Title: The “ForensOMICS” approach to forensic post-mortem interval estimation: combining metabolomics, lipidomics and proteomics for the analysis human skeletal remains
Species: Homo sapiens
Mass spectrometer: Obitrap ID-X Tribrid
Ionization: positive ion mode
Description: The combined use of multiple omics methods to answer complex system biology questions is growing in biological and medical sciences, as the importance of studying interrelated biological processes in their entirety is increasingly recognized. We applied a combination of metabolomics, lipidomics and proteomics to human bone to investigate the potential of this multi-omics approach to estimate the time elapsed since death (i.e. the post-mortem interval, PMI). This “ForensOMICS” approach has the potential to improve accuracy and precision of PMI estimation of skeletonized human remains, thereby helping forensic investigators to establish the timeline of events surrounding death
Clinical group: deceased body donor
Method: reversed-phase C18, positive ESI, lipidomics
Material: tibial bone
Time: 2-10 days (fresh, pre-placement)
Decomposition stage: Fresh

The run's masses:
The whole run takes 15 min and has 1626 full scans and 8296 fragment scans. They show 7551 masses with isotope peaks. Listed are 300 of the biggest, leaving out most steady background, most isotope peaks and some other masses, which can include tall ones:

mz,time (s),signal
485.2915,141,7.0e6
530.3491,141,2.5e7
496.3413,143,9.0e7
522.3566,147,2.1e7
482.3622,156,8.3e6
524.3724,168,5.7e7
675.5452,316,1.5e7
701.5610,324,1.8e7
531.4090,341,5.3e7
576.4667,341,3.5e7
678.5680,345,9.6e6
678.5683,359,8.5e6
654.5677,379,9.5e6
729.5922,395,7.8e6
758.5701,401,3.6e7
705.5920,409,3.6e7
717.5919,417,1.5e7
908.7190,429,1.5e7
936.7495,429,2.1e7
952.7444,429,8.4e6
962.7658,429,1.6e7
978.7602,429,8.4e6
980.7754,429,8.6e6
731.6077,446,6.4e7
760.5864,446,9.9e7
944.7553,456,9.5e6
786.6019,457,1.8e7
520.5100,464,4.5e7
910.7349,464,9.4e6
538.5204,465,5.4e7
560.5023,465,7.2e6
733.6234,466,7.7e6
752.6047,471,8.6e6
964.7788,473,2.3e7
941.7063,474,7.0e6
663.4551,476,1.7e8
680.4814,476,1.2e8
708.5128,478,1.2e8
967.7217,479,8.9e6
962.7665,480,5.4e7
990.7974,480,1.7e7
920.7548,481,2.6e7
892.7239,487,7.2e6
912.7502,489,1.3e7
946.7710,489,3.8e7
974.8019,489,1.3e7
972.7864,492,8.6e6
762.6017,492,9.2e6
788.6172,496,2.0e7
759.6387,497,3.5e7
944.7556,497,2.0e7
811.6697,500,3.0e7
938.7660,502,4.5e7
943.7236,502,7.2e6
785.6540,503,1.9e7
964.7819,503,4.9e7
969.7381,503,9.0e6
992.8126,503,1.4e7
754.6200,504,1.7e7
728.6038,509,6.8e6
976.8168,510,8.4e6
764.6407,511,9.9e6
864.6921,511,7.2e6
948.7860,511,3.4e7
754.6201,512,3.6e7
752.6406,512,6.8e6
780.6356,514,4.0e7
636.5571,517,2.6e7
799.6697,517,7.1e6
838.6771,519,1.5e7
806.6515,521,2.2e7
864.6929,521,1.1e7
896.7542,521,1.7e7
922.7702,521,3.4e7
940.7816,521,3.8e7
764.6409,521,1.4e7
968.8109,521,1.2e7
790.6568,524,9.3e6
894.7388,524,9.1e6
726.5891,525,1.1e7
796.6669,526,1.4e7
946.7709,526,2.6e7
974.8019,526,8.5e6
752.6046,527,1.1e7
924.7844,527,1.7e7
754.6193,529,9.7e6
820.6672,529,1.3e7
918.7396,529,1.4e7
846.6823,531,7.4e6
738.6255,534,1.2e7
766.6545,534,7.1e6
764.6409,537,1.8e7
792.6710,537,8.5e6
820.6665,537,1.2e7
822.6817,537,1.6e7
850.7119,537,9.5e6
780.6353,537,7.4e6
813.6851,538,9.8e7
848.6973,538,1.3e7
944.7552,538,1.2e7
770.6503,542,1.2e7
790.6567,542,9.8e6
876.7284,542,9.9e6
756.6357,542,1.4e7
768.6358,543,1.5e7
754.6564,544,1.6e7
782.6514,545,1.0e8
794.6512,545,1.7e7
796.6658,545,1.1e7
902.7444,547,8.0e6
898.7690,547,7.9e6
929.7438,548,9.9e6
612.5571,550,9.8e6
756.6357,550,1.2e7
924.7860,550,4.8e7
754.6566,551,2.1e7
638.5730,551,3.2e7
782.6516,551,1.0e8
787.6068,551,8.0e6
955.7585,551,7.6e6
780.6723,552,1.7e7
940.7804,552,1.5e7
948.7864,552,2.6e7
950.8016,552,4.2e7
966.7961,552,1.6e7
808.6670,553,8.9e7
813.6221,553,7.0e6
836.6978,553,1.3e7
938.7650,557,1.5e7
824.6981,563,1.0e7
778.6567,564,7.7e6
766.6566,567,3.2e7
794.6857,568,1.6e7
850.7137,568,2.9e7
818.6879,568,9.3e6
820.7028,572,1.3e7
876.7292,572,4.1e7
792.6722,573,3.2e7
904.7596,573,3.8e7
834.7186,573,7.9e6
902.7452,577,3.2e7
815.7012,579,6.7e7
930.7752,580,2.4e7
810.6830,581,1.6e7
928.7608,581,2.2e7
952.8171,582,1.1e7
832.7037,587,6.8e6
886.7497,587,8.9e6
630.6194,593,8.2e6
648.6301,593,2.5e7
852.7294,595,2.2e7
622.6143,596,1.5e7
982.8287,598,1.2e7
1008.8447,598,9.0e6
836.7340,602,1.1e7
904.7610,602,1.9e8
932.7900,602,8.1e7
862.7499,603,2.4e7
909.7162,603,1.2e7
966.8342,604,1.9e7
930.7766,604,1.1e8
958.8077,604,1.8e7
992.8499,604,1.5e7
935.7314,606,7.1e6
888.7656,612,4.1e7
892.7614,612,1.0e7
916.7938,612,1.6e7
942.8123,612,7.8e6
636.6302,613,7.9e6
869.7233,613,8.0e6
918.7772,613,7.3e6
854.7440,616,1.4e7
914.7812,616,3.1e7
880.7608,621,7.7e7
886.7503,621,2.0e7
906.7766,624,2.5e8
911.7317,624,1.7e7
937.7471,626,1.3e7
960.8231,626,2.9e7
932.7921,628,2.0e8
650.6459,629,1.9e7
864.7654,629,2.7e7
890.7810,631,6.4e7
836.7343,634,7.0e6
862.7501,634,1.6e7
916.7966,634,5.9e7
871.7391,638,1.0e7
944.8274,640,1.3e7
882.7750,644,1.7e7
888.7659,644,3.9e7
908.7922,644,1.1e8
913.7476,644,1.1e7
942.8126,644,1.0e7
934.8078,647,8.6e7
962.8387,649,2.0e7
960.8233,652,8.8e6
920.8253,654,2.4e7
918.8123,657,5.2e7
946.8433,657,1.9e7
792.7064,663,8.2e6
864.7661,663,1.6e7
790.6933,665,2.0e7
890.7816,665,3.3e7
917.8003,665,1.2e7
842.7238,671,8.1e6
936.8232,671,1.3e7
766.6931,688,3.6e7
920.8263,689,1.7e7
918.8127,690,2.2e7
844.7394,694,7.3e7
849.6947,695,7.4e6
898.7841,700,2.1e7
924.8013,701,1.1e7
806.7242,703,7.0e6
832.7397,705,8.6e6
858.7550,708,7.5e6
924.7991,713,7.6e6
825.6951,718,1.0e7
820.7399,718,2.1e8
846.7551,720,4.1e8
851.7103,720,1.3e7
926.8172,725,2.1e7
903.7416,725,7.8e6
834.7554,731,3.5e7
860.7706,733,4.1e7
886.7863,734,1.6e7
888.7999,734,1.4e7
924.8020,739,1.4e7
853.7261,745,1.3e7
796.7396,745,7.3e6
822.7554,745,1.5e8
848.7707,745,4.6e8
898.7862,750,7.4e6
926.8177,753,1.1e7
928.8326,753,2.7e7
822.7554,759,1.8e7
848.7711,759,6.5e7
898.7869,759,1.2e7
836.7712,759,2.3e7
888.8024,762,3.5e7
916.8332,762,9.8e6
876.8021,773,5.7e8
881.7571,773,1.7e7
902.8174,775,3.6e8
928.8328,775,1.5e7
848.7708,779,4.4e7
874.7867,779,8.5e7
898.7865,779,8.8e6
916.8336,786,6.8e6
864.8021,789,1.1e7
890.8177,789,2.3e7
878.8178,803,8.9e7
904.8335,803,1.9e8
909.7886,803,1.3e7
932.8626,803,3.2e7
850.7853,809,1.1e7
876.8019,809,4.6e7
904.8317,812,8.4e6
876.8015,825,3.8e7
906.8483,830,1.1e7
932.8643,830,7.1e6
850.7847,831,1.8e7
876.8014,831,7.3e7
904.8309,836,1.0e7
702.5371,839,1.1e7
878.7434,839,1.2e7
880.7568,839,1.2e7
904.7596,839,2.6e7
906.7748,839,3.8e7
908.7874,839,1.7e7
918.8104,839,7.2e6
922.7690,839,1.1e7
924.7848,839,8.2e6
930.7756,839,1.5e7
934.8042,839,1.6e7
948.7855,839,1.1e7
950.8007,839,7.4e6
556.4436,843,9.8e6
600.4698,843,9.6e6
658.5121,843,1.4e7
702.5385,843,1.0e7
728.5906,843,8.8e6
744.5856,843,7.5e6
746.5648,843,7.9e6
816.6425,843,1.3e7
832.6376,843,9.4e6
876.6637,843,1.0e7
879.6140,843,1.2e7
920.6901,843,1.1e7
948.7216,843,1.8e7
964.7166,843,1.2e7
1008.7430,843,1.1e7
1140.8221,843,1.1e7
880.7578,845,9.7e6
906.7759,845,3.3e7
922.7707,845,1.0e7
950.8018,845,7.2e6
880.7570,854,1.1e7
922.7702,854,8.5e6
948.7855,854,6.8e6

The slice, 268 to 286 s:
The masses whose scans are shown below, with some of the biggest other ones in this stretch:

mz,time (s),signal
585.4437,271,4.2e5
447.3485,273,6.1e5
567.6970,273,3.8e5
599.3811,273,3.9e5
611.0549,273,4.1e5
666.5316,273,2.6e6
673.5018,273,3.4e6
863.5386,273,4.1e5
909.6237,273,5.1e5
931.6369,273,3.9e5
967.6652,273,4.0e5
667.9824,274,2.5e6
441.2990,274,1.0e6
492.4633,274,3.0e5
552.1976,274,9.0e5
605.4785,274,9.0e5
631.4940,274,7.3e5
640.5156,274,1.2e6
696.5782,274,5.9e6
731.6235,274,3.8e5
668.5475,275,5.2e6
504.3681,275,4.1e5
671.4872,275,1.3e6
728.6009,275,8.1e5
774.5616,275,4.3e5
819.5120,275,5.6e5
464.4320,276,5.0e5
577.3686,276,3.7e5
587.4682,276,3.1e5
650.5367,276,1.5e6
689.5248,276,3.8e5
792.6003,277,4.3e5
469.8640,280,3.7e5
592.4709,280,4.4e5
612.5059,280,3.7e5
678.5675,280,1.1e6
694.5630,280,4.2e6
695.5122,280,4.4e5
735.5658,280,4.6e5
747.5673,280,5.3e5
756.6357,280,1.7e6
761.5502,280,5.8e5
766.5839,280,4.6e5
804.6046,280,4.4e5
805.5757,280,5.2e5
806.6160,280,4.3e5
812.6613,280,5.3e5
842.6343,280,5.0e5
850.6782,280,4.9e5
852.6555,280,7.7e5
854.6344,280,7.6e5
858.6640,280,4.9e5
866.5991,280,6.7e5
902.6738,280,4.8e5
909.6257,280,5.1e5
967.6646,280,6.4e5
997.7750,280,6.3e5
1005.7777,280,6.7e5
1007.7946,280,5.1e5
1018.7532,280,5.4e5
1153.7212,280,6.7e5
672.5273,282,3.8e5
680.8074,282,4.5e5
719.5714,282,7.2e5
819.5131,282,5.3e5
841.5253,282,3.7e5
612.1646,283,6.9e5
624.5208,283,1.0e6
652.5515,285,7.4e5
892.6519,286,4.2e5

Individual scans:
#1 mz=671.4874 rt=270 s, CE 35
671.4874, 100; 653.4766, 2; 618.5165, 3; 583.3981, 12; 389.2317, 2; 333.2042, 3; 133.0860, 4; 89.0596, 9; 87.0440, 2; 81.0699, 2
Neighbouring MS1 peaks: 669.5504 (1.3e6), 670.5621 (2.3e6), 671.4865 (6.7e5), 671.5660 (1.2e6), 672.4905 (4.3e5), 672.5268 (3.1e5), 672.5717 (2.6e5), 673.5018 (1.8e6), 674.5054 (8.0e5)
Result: Best ion formula, uncertain: C39H68NaO7+. The spectrum may be mixed.
Peak formulas, by exact mass:
  81.0699 C6H9+
  87.0440 C4H7O2+
  333.2042 C18H30NaO4+
  389.2317 C23H33O5+
  583.3981 C34H56NaO6+ (loss of C5H12O)
  653.4766 C39H66NaO6+ (loss of H2O)
  671.4874 precursor

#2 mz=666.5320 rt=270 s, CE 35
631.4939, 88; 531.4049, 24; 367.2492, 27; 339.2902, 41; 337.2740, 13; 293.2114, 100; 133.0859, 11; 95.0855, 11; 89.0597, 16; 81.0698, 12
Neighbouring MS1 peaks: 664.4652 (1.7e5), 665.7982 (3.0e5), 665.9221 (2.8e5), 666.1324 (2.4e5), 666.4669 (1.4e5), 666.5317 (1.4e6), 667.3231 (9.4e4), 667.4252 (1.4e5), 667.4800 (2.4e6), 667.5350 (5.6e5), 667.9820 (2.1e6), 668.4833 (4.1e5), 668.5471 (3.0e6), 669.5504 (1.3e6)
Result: Ion C39H72NO7+, likely [M+NH4]+ of C39H68O7; structure open. Confidence 0.82.
Peak formulas, by exact mass:
  81.0698 C6H9+
  95.0855 C7H11+
  293.2114 C18H29O3+
  337.2740 C21H37O3+
  339.2902 C21H39O3+
  367.2492 C21H35O5+
  631.4939 C39H67O6+ (loss of H2O + NH3)

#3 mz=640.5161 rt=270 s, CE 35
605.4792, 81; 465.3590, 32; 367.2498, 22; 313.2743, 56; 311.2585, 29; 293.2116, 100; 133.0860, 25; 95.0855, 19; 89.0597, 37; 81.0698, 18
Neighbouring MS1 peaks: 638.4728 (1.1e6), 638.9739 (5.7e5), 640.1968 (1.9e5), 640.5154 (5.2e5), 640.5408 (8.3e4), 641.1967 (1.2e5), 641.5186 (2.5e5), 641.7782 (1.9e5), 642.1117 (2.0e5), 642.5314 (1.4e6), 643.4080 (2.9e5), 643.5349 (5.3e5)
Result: Ion C37H70NO7+, likely [M+NH4]+ of C37H66O7; structure open. Confidence 0.88.
Peak formulas, by exact mass:
  81.0698 C6H9+
  95.0855 C7H11+
  293.2116 C18H29O3+
  311.2585 C19H35O3+
  313.2743 C19H37O3+
  465.3590 C28H49O5+
  605.4792 C37H65O6+ (loss of H2O + NH3)

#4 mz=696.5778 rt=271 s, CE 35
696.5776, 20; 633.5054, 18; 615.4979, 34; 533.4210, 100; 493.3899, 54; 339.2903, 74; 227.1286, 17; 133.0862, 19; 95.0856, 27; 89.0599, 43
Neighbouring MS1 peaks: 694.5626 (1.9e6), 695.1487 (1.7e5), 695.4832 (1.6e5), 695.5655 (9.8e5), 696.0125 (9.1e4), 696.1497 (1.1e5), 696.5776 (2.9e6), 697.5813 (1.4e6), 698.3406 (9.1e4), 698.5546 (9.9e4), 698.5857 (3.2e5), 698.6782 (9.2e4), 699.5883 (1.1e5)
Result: Best ion formula, uncertain: C41H78NO7+. This scan alone may not settle the call. Confidence 0.72.
Peak formulas, by exact mass:
  95.0856 C7H11+
  227.1286 C12H19O4+
  339.2903 C21H39O3+
  493.3899 C30H53O5+
  615.4979 C39H67O5+
  696.5776 precursor

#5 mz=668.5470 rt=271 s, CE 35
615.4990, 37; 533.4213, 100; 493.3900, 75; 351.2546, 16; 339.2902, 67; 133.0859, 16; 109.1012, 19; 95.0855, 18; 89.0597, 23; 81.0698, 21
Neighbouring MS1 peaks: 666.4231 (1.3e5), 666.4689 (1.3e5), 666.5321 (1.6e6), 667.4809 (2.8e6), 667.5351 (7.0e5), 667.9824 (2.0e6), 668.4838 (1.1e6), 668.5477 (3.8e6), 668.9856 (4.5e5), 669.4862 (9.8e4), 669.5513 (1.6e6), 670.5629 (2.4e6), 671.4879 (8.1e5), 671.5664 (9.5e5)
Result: Best ion formula, uncertain: C39H74NO7+. This scan alone may not settle the call. Confidence 0.75.
Peak formulas, by exact mass:
  81.0698 C6H9+
  95.0855 C7H11+
  109.1012 C8H13+
  339.2902 C21H39O3+
  351.2546 C21H35O4+
  493.3900 C30H53O5+
  615.4990 C39H67O5+ (loss of 2 H2O + NH3)

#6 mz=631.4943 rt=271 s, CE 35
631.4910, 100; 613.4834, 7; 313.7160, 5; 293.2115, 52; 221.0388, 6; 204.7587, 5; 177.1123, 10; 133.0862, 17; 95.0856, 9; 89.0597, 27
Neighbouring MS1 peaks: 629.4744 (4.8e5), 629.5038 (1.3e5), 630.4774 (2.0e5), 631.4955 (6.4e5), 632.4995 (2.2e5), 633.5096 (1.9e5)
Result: Elutes with scan 2, and together they fit one molecule, C39H68O7, as [M+NH4]+ there and [M+H-H2O]+ here. Going by this scan only: Precursor loses H2O to 613.4834. Small ions: 95.0856 C7H11+, 89.0597 C4H9O2+. Commonly read as 89.0597 (polyethylene glycol unit), though other structures fit.

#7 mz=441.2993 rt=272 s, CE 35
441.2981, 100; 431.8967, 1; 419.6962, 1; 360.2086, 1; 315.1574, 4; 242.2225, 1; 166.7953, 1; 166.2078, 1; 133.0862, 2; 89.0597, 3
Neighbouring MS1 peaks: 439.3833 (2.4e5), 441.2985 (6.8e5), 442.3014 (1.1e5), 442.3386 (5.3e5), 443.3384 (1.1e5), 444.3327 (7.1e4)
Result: The ion is C26H42NaO4+. Confidence 0.90. Likely class: Benzene and substituted derivatives. This scan alone may not settle the call.
Peak formulas, by exact mass:
  315.1574 C17H24NaO4+
  441.2981 precursor
Possible structures for C26H42O4 [M+Na]+ (probability):
  Diisononyl phthalate, CC(C)CCCCCCOC(=O)c1ccccc1C(=O)OCCCCCCC(C)C (0.26)
  Bis(3,5,5-trimethylhexyl) phthalate, CC(CCOC(=O)c1ccccc1C(=O)OCCC(C)CC(C)(C)C)CC(C)(C)C (0.07)
  CCC(C)CCCCCOC(=O)c1ccccc1C(=O)OCC(C)CCC(C)CC (0.03)
  bis(2-methyloctyl) benzene-1,2-dicarboxylate, CCCCCCC(C)COC(=O)c1ccccc1C(=O)OCC(C)CCCCCC (0.03)
  none of these (0.61)

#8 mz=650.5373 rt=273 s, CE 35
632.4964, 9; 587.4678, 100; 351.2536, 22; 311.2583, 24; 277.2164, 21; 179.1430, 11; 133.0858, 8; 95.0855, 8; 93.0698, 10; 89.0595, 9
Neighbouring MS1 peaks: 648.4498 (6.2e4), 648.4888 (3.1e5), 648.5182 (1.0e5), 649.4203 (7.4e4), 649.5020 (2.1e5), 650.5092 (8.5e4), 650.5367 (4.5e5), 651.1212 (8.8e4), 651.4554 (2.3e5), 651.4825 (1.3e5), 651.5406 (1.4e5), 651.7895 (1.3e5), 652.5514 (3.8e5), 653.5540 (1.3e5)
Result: Ion C39H72NO6+, likely [M+NH4]+ of C39H68O6; structure open. Confidence 0.73. Likely class: Glycerolipids.
Peak formulas, by exact mass:
  93.0698 C7H9+
  95.0855 C7H11+
  179.1430 C12H19O+
  277.2164 C18H29O2+
  311.2583 C19H35O3+
  351.2536 C21H35O4+
  587.4678 C37H63O5+

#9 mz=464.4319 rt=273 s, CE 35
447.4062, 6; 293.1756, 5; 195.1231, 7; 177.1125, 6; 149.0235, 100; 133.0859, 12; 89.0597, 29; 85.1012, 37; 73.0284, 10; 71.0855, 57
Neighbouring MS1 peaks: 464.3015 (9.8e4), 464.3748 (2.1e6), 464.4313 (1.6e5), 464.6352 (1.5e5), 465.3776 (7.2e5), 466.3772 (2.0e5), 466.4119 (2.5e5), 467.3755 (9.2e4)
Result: The ion is C26H58NO5+. This scan alone may not settle the call. Confidence 0.94. The spectrum may be mixed.
Peak formulas, by exact mass:
  71.0855 C5H11+
  73.0284 C3H5O2+
  85.1012 C6H13+
  195.1231 C8H19O5+
  447.4062 C26H55O5+ (loss of NH3)

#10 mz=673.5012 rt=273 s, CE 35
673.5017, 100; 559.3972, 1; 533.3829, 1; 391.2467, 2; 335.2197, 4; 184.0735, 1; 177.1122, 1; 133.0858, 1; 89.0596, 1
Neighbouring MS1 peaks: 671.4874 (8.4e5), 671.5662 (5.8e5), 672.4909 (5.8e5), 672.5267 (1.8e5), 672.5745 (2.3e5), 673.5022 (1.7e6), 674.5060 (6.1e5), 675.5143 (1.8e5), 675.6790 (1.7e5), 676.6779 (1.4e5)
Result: Best ion formula, uncertain: C39H70NaO7+.
Peak formulas, by exact mass:
  335.2197 C18H32NaO4+
  559.3972 C32H56NaO6+
  673.5017 precursor

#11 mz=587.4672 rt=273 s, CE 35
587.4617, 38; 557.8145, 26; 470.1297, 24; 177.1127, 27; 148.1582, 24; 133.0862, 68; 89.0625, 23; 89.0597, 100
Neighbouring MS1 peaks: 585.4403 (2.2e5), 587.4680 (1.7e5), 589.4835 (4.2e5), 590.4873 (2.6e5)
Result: Elutes with scan 3, and together they fit one molecule, C37H66O7, as [M+NH4]+ there and [M+H-2H2O]+ here. That would make the ion C37H63O5+.

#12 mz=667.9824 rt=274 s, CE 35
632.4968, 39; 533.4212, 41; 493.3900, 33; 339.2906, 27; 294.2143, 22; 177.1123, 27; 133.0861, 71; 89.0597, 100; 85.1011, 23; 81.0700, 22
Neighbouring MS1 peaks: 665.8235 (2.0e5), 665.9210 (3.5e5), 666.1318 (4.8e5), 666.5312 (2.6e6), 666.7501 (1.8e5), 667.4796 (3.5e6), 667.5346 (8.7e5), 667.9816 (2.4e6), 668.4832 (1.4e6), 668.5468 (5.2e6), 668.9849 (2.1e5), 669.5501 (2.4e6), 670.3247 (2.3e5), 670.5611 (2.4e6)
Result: Small ions: 89.0597 C4H9O2+, 85.1011 C6H13+, 81.0700 C6H9+. Commonly read as 89.0597 (polyethylene glycol unit), though other structures fit. The spectrum may be mixed.

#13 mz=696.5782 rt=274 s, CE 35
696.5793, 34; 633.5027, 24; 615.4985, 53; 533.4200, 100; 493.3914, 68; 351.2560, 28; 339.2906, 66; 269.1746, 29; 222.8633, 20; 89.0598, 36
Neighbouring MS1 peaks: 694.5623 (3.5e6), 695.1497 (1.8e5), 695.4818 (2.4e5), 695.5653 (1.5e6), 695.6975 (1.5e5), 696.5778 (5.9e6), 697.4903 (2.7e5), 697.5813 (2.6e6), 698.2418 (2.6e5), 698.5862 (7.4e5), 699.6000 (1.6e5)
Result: Best ion formula, uncertain: C41H78NO7+. This scan alone may not settle the call.

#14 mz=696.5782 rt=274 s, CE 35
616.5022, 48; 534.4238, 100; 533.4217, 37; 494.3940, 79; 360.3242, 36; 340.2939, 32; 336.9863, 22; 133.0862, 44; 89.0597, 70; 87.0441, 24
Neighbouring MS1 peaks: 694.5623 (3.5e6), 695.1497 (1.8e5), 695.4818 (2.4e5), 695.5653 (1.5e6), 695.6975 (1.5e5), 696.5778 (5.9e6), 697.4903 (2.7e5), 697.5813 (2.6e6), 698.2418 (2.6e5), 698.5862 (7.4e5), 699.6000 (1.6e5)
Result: Best ion formula, uncertain: C41H78NO7+. This scan alone may not settle the call.

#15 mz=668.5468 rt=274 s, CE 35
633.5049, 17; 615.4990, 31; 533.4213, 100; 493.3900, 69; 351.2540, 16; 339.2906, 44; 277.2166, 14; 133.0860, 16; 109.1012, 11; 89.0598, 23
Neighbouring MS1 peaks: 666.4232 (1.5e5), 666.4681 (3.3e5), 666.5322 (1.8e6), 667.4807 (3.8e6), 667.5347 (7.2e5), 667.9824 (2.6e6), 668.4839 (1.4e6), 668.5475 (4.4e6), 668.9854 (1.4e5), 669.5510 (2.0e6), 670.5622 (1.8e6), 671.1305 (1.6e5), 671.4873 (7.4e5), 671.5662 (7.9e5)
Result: Ion C39H74NO7+, likely [M+NH4]+ of C39H70O7; structure open. This scan alone may not settle the call. Confidence 0.76.
Peak formulas, by exact mass:
  109.1012 C8H13+
  277.2166 C18H29O2+
  339.2906 C21H39O3+
  351.2540 C21H35O4+
  493.3900 C30H53O5+
  615.4990 C39H67O5+ (loss of 2 H2O + NH3)

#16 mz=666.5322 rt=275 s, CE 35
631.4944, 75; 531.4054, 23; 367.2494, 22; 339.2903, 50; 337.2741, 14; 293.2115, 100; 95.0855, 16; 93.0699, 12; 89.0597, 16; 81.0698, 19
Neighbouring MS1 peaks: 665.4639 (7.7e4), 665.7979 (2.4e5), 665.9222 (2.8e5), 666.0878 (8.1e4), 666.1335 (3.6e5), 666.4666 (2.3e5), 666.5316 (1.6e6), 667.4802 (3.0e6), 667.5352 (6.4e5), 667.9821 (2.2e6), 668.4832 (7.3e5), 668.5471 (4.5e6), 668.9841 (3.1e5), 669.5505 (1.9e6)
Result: Ion C39H72NO7+, likely [M+NH4]+ of C39H68O7; structure open. Confidence 0.81.
Peak formulas, by exact mass:
  81.0698 C6H9+
  93.0699 C7H9+
  95.0855 C7H11+
  293.2115 C18H29O3+
  337.2741 C21H37O3+
  339.2903 C21H39O3+
  367.2494 C21H35O5+
  631.4944 C39H67O6+ (loss of H2O + NH3)

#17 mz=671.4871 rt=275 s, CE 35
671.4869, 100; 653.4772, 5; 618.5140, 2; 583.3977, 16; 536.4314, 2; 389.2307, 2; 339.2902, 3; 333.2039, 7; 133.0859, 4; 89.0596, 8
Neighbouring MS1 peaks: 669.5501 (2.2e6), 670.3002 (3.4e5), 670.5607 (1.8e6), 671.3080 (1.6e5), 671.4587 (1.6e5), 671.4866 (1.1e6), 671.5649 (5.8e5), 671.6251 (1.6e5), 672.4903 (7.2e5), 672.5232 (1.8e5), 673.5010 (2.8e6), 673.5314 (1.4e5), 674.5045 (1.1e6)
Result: Appears at about the same time as scan 2, and the two masses fit one molecule, C39H68O7, as [M+NH4]+ there and [M+Na]+ here. So this ion is probably C39H68NaO7+.
Peak formulas, by exact mass:
  333.2039 C18H30NaO4+
  339.2902 C21H39O3+
  583.3977 C34H56NaO6+ (loss of C5H12O)
  653.4772 C39H66NaO6+ (loss of H2O)
  671.4869 precursor

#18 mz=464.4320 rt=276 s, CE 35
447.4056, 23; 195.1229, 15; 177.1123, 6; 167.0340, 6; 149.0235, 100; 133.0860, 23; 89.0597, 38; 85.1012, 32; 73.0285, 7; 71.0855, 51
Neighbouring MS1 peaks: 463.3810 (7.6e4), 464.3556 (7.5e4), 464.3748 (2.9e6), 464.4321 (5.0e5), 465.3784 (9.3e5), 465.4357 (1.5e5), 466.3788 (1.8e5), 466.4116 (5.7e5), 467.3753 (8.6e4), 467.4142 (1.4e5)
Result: The ion is C26H58NO5+. Confidence 0.97. Likely class: Organooxygen compounds. This scan alone may not settle the call. The spectrum may be mixed.
Peak formulas, by exact mass:
  71.0855 C5H11+
  73.0285 C3H5O2+
  85.1012 C6H13+
  195.1229 C8H19O5+
  447.4056 C26H55O5+ (loss of NH3)

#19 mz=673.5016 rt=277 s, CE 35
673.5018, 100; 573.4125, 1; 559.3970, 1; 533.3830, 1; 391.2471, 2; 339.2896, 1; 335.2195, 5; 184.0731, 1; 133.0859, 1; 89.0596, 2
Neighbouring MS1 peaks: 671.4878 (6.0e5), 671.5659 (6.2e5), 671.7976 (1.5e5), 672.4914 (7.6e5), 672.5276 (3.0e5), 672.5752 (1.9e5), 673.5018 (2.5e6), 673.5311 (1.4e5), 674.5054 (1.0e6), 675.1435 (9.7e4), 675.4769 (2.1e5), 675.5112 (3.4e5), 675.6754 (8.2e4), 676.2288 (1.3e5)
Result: Elutes with scan 15, and together they fit one molecule, C39H70O7, as [M+NH4]+ there and [M+Na]+ here. The ion is then C39H70NaO7+.
Peak formulas, by exact mass:
  335.2195 C18H32NaO4+
  339.2896 C21H39O3+
  559.3970 C32H56NaO6+
  573.4125 C33H58NaO6+
  673.5018 precursor

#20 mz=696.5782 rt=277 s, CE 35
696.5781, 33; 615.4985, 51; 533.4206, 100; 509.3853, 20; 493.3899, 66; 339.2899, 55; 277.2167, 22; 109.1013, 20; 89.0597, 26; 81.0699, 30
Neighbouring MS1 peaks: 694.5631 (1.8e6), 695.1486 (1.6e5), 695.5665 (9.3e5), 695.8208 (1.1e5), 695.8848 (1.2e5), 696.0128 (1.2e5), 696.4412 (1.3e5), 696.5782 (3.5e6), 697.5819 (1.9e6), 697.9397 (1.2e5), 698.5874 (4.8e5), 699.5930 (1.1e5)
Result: Best ion formula, uncertain: C41H78NO7+. This scan alone may not settle the call. Confidence 0.70.
Peak formulas, by exact mass:
  81.0699 C6H9+
  109.1013 C8H13+
  277.2167 C18H29O2+
  339.2899 C21H39O3+
  493.3899 C30H53O5+
  509.3853 C30H53O6+
  615.4985 C39H67O5+
  696.5781 precursor

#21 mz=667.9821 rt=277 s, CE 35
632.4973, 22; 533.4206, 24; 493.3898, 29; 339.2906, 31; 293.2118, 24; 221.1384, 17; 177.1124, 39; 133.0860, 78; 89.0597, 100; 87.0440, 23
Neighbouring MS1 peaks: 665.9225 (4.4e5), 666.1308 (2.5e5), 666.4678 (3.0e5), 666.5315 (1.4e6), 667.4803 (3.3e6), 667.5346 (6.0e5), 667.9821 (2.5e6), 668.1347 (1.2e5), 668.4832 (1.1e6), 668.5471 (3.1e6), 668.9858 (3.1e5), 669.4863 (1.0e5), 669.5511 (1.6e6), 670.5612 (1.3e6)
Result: Small ions: 89.0597 C4H9O2+, 87.0440 C4H7O2+. Commonly read as 89.0597 (polyethylene glycol unit), though other structures fit. The spectrum may be mixed.

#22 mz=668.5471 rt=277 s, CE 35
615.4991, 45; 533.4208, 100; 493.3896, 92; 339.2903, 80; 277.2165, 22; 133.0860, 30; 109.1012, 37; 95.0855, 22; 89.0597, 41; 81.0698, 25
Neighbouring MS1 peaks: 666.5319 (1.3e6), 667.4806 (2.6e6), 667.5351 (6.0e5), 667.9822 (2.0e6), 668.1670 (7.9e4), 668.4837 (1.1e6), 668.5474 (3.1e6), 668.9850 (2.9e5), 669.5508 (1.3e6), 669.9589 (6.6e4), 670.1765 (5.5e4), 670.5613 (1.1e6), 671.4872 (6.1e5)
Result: Best ion formula, uncertain: C39H74NO7+. This scan alone may not settle the call. Confidence 0.75. The spectrum may be mixed.
Peak formulas, by exact mass:
  81.0698 C6H9+
  95.0855 C7H11+
  109.1012 C8H13+
  277.2165 C18H29O2+
  339.2903 C21H39O3+
  493.3896 C30H53O5+
  615.4991 C39H67O5+ (loss of 2 H2O + NH3)

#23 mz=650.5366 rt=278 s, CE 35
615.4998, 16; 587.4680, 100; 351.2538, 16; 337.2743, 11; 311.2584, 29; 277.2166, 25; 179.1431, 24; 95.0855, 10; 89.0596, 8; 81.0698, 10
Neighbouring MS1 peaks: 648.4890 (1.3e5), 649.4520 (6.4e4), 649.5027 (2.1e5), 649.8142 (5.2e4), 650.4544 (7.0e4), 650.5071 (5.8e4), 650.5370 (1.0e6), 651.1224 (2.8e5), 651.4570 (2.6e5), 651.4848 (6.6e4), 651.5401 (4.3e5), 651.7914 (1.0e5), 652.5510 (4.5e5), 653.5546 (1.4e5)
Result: Ion C39H72NO6+, likely [M+NH4]+ of C39H68O6; structure open. Confidence 0.74. Likely class: Glycerolipids.
Peak formulas, by exact mass:
  81.0698 C6H9+
  95.0855 C7H11+
  179.1431 C12H19O+
  277.2166 C18H29O2+
  311.2584 C19H35O3+
  337.2743 C21H37O3+
  351.2538 C21H35O4+
  587.4680 C37H63O5+
  615.4998 C39H67O5+ (loss of H2O + NH3)

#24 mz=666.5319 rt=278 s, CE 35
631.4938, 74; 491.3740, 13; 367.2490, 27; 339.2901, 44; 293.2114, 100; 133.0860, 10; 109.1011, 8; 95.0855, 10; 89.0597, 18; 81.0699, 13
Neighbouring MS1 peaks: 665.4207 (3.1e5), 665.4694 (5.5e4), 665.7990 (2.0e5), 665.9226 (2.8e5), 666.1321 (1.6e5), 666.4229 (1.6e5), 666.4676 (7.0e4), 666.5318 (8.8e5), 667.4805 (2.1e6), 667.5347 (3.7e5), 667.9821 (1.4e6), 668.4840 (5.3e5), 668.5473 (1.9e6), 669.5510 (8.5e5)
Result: Ion C39H72NO7+, likely [M+NH4]+ of C39H68O7; structure open. Confidence 0.82.
Peak formulas, by exact mass:
  81.0699 C6H9+
  95.0855 C7H11+
  109.1011 C8H13+
  293.2114 C18H29O3+
  339.2901 C21H39O3+
  367.2490 C21H35O5+
  491.3740 C30H51O5+
  631.4938 C39H67O6+ (loss of H2O + NH3)

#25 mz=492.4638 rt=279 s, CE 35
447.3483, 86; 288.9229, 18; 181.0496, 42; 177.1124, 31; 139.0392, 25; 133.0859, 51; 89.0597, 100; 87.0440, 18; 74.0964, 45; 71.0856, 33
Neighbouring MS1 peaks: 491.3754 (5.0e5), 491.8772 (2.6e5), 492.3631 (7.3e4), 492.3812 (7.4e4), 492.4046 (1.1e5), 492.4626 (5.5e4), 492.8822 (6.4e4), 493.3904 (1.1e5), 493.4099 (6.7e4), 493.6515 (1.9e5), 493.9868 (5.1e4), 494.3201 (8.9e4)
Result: Best ion formula, uncertain: C28H62NO5+. Confidence 0.44. The spectrum may be mixed.
Peak formulas, by exact mass:
  71.0856 C5H11+
  87.0440 C4H7O2+

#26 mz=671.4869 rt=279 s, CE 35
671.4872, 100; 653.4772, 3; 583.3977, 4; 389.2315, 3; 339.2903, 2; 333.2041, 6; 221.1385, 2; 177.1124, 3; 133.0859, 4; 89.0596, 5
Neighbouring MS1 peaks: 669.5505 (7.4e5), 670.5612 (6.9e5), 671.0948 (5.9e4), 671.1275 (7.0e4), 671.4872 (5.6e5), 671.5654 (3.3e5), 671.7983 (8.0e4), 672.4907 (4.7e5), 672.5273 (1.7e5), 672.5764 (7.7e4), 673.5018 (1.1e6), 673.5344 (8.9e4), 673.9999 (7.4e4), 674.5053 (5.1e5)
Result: Elutes with scan 2, and the two masses fit one molecule, C39H68O7, as [M+NH4]+ there and [M+Na]+ here. So this ion is probably C39H68NaO7+.
Peak formulas, by exact mass:
  333.2041 C18H30NaO4+
  339.2903 C21H39O3+
  583.3977 C34H56NaO6+ (loss of C5H12O)
  653.4772 C39H66NaO6+ (loss of H2O)
  671.4872 precursor

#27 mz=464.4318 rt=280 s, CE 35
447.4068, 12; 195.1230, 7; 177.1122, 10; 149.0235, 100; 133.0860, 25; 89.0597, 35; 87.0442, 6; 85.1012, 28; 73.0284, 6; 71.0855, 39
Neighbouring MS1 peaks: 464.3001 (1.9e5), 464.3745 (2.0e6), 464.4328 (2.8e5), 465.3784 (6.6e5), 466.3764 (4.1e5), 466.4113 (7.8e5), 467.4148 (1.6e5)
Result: The ion is C26H58NO5+. Confidence 0.96. Likely class: Organooxygen compounds. This scan alone may not settle the call. The spectrum may be mixed.
Peak formulas, by exact mass:
  71.0855 C5H11+
  73.0284 C3H5O2+
  85.1012 C6H13+
  87.0442 C4H7O2+
  195.1230 C8H19O5+

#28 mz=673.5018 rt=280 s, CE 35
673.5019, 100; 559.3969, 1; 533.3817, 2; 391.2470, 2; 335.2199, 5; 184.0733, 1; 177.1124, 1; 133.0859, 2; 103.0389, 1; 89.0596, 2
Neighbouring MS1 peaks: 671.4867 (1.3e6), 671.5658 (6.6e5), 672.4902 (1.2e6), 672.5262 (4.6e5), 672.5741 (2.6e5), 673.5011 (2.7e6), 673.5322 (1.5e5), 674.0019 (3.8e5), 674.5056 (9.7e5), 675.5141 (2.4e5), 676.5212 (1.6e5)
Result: Comes out with scan 15, and together they fit one molecule, C39H70O7, as [M+NH4]+ there and [M+Na]+ here. That would make the ion C39H70NaO7+.
Peak formulas, by exact mass:
  103.0389 C4H7O3+
  335.2199 C18H32NaO4+
  559.3969 C32H56NaO6+
  673.5019 precursor

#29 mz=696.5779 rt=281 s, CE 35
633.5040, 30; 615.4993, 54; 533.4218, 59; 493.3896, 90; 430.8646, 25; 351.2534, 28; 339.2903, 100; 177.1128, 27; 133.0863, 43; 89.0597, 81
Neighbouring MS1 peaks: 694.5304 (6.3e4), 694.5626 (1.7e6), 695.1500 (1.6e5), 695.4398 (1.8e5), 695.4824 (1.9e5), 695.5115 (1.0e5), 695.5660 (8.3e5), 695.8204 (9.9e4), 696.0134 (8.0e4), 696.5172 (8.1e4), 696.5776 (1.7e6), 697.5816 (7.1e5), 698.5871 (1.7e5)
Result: Best ion formula, uncertain: C41H78NO7+. This scan alone may not settle the call. Confidence 0.70.
Peak formulas, by exact mass:
  339.2903 C21H39O3+
  351.2534 C21H35O4+
  493.3896 C30H53O5+
  615.4993 C39H67O5+

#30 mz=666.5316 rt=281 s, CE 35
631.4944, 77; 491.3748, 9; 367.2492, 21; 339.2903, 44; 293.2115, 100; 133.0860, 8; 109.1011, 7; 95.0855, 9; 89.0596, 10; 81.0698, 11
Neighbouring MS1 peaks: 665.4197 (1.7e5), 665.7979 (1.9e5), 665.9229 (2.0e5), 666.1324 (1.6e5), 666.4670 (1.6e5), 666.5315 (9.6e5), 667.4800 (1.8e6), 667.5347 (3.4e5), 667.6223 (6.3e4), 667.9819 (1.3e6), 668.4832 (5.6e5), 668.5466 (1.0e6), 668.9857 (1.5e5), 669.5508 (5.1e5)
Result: Ion C39H72NO7+, likely [M+NH4]+ of C39H68O7; structure open. Confidence 0.82.
Peak formulas, by exact mass:
  81.0698 C6H9+
  95.0855 C7H11+
  109.1011 C8H13+
  293.2115 C18H29O3+
  339.2903 C21H39O3+
  367.2492 C21H35O5+
  491.3748 C30H51O5+
  631.4944 C39H67O6+ (loss of H2O + NH3)

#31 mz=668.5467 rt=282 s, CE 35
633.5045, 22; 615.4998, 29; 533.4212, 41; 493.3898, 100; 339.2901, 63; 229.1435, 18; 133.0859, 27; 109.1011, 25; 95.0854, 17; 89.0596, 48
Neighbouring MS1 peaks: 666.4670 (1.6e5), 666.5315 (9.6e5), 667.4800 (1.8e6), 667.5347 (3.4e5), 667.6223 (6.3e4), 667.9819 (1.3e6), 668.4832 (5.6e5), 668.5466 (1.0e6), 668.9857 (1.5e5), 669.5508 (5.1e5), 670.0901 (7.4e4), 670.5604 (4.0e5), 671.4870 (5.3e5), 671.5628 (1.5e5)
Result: Best ion formula, uncertain: C39H74NO7+. The spectrum may be mixed.
Peak formulas, by exact mass:
  95.0854 C7H11+
  109.1011 C8H13+
  229.1435 C12H21O4+
  339.2901 C21H39O3+
  493.3898 C30H53O5+
  615.4998 C39H67O5+ (loss of 2 H2O + NH3)

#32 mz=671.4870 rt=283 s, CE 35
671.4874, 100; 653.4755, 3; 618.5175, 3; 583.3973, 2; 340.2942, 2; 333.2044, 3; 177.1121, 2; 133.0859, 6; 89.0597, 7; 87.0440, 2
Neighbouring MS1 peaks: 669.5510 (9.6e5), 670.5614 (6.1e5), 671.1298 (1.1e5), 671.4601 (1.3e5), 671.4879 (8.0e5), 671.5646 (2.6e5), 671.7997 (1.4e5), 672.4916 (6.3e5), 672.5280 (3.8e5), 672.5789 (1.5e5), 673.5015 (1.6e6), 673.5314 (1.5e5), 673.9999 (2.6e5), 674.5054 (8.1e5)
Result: This mass peaks at the same time as that of scan 2, and together they fit one molecule, C39H68O7, as [M+NH4]+ there and [M+Na]+ here. So this ion is probably C39H68NaO7+.
Peak formulas, by exact mass:
  87.0440 C4H7O2+
  333.2044 C18H30NaO4+
  583.3973 C34H56NaO6+ (loss of C5H12O)
  653.4755 C39H66NaO6+ (loss of H2O)
  671.4874 precursor

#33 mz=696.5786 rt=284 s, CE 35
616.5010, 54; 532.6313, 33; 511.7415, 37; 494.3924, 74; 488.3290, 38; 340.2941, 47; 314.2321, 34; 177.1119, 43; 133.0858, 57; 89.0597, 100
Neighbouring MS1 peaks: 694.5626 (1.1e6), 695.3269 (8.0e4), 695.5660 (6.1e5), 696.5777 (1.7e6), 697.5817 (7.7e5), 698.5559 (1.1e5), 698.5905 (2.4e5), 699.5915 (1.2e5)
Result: Best ion formula, uncertain: C41H78NO7+.

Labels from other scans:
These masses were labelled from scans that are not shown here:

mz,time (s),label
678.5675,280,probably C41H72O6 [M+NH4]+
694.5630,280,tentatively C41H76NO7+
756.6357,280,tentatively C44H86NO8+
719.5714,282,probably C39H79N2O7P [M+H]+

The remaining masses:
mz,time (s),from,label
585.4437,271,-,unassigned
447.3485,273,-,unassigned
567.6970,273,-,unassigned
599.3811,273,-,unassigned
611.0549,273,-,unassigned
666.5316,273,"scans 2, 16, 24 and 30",probably C39H68O7 [M+NH4]+
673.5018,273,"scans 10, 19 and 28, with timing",probably [M+Na]+ of the molecule that gives 668.5475 (C39H70O7)
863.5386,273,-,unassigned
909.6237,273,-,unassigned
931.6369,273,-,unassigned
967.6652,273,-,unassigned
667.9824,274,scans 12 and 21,unassigned
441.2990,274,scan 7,probably C26H42NaO4+
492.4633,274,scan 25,tentatively C28H62NO5+ (the spectrum may be mixed)
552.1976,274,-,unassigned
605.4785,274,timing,probably [M+H-H2O]+ of the molecule that gives 640.5156 (C37H66O7)
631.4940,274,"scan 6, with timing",probably [M+H-H2O]+ of the molecule that gives 666.5316 (C39H68O7)
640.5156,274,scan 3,probably C37H66O7 [M+NH4]+
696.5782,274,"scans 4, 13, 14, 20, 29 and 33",tentatively C41H78NO7+
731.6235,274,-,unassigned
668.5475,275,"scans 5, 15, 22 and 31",probably C39H70O7 [M+NH4]+
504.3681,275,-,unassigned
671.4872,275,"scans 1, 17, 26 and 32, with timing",probably [M+Na]+ of the molecule that gives 666.5316 (C39H68O7)
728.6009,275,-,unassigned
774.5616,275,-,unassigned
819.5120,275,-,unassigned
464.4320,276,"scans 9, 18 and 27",probably C26H58NO5+ (the spectrum may be mixed)
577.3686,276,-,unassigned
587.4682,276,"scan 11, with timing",probably [M+H-2H2O]+ of the molecule that gives 640.5156 (C37H66O7)
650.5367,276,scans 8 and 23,probably C39H68O6 [M+NH4]+
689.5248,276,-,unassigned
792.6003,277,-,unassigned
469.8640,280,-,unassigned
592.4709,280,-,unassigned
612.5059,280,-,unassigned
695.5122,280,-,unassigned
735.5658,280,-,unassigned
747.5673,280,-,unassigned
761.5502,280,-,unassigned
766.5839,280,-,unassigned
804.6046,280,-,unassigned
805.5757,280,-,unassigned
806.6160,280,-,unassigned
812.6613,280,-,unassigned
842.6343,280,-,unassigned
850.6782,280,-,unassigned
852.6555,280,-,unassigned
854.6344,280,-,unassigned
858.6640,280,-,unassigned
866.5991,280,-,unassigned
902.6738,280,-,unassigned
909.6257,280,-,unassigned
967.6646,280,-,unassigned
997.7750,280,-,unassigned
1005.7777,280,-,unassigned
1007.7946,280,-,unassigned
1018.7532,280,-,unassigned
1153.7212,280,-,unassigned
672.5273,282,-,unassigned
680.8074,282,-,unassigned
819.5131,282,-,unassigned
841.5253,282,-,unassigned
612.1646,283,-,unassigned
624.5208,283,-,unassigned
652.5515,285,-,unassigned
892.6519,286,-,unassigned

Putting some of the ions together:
- At 273 s, 3 masses probably come from one molecule, C39H68O7: 666.5316 [M+NH4]+, 671.4872 [M+Na]+ and 631.4940 [M+H-H2O]+.
- At 274 s, 3 masses probably come from one molecule, C37H66O7: 640.5156 [M+NH4]+, 605.4785 [M+H-H2O]+ and 587.4682 [M+H-2H2O]+.
- At 275 s, 2 masses probably come from one molecule, C39H70O7: 668.5475 [M+NH4]+ and 673.5018 [M+Na]+.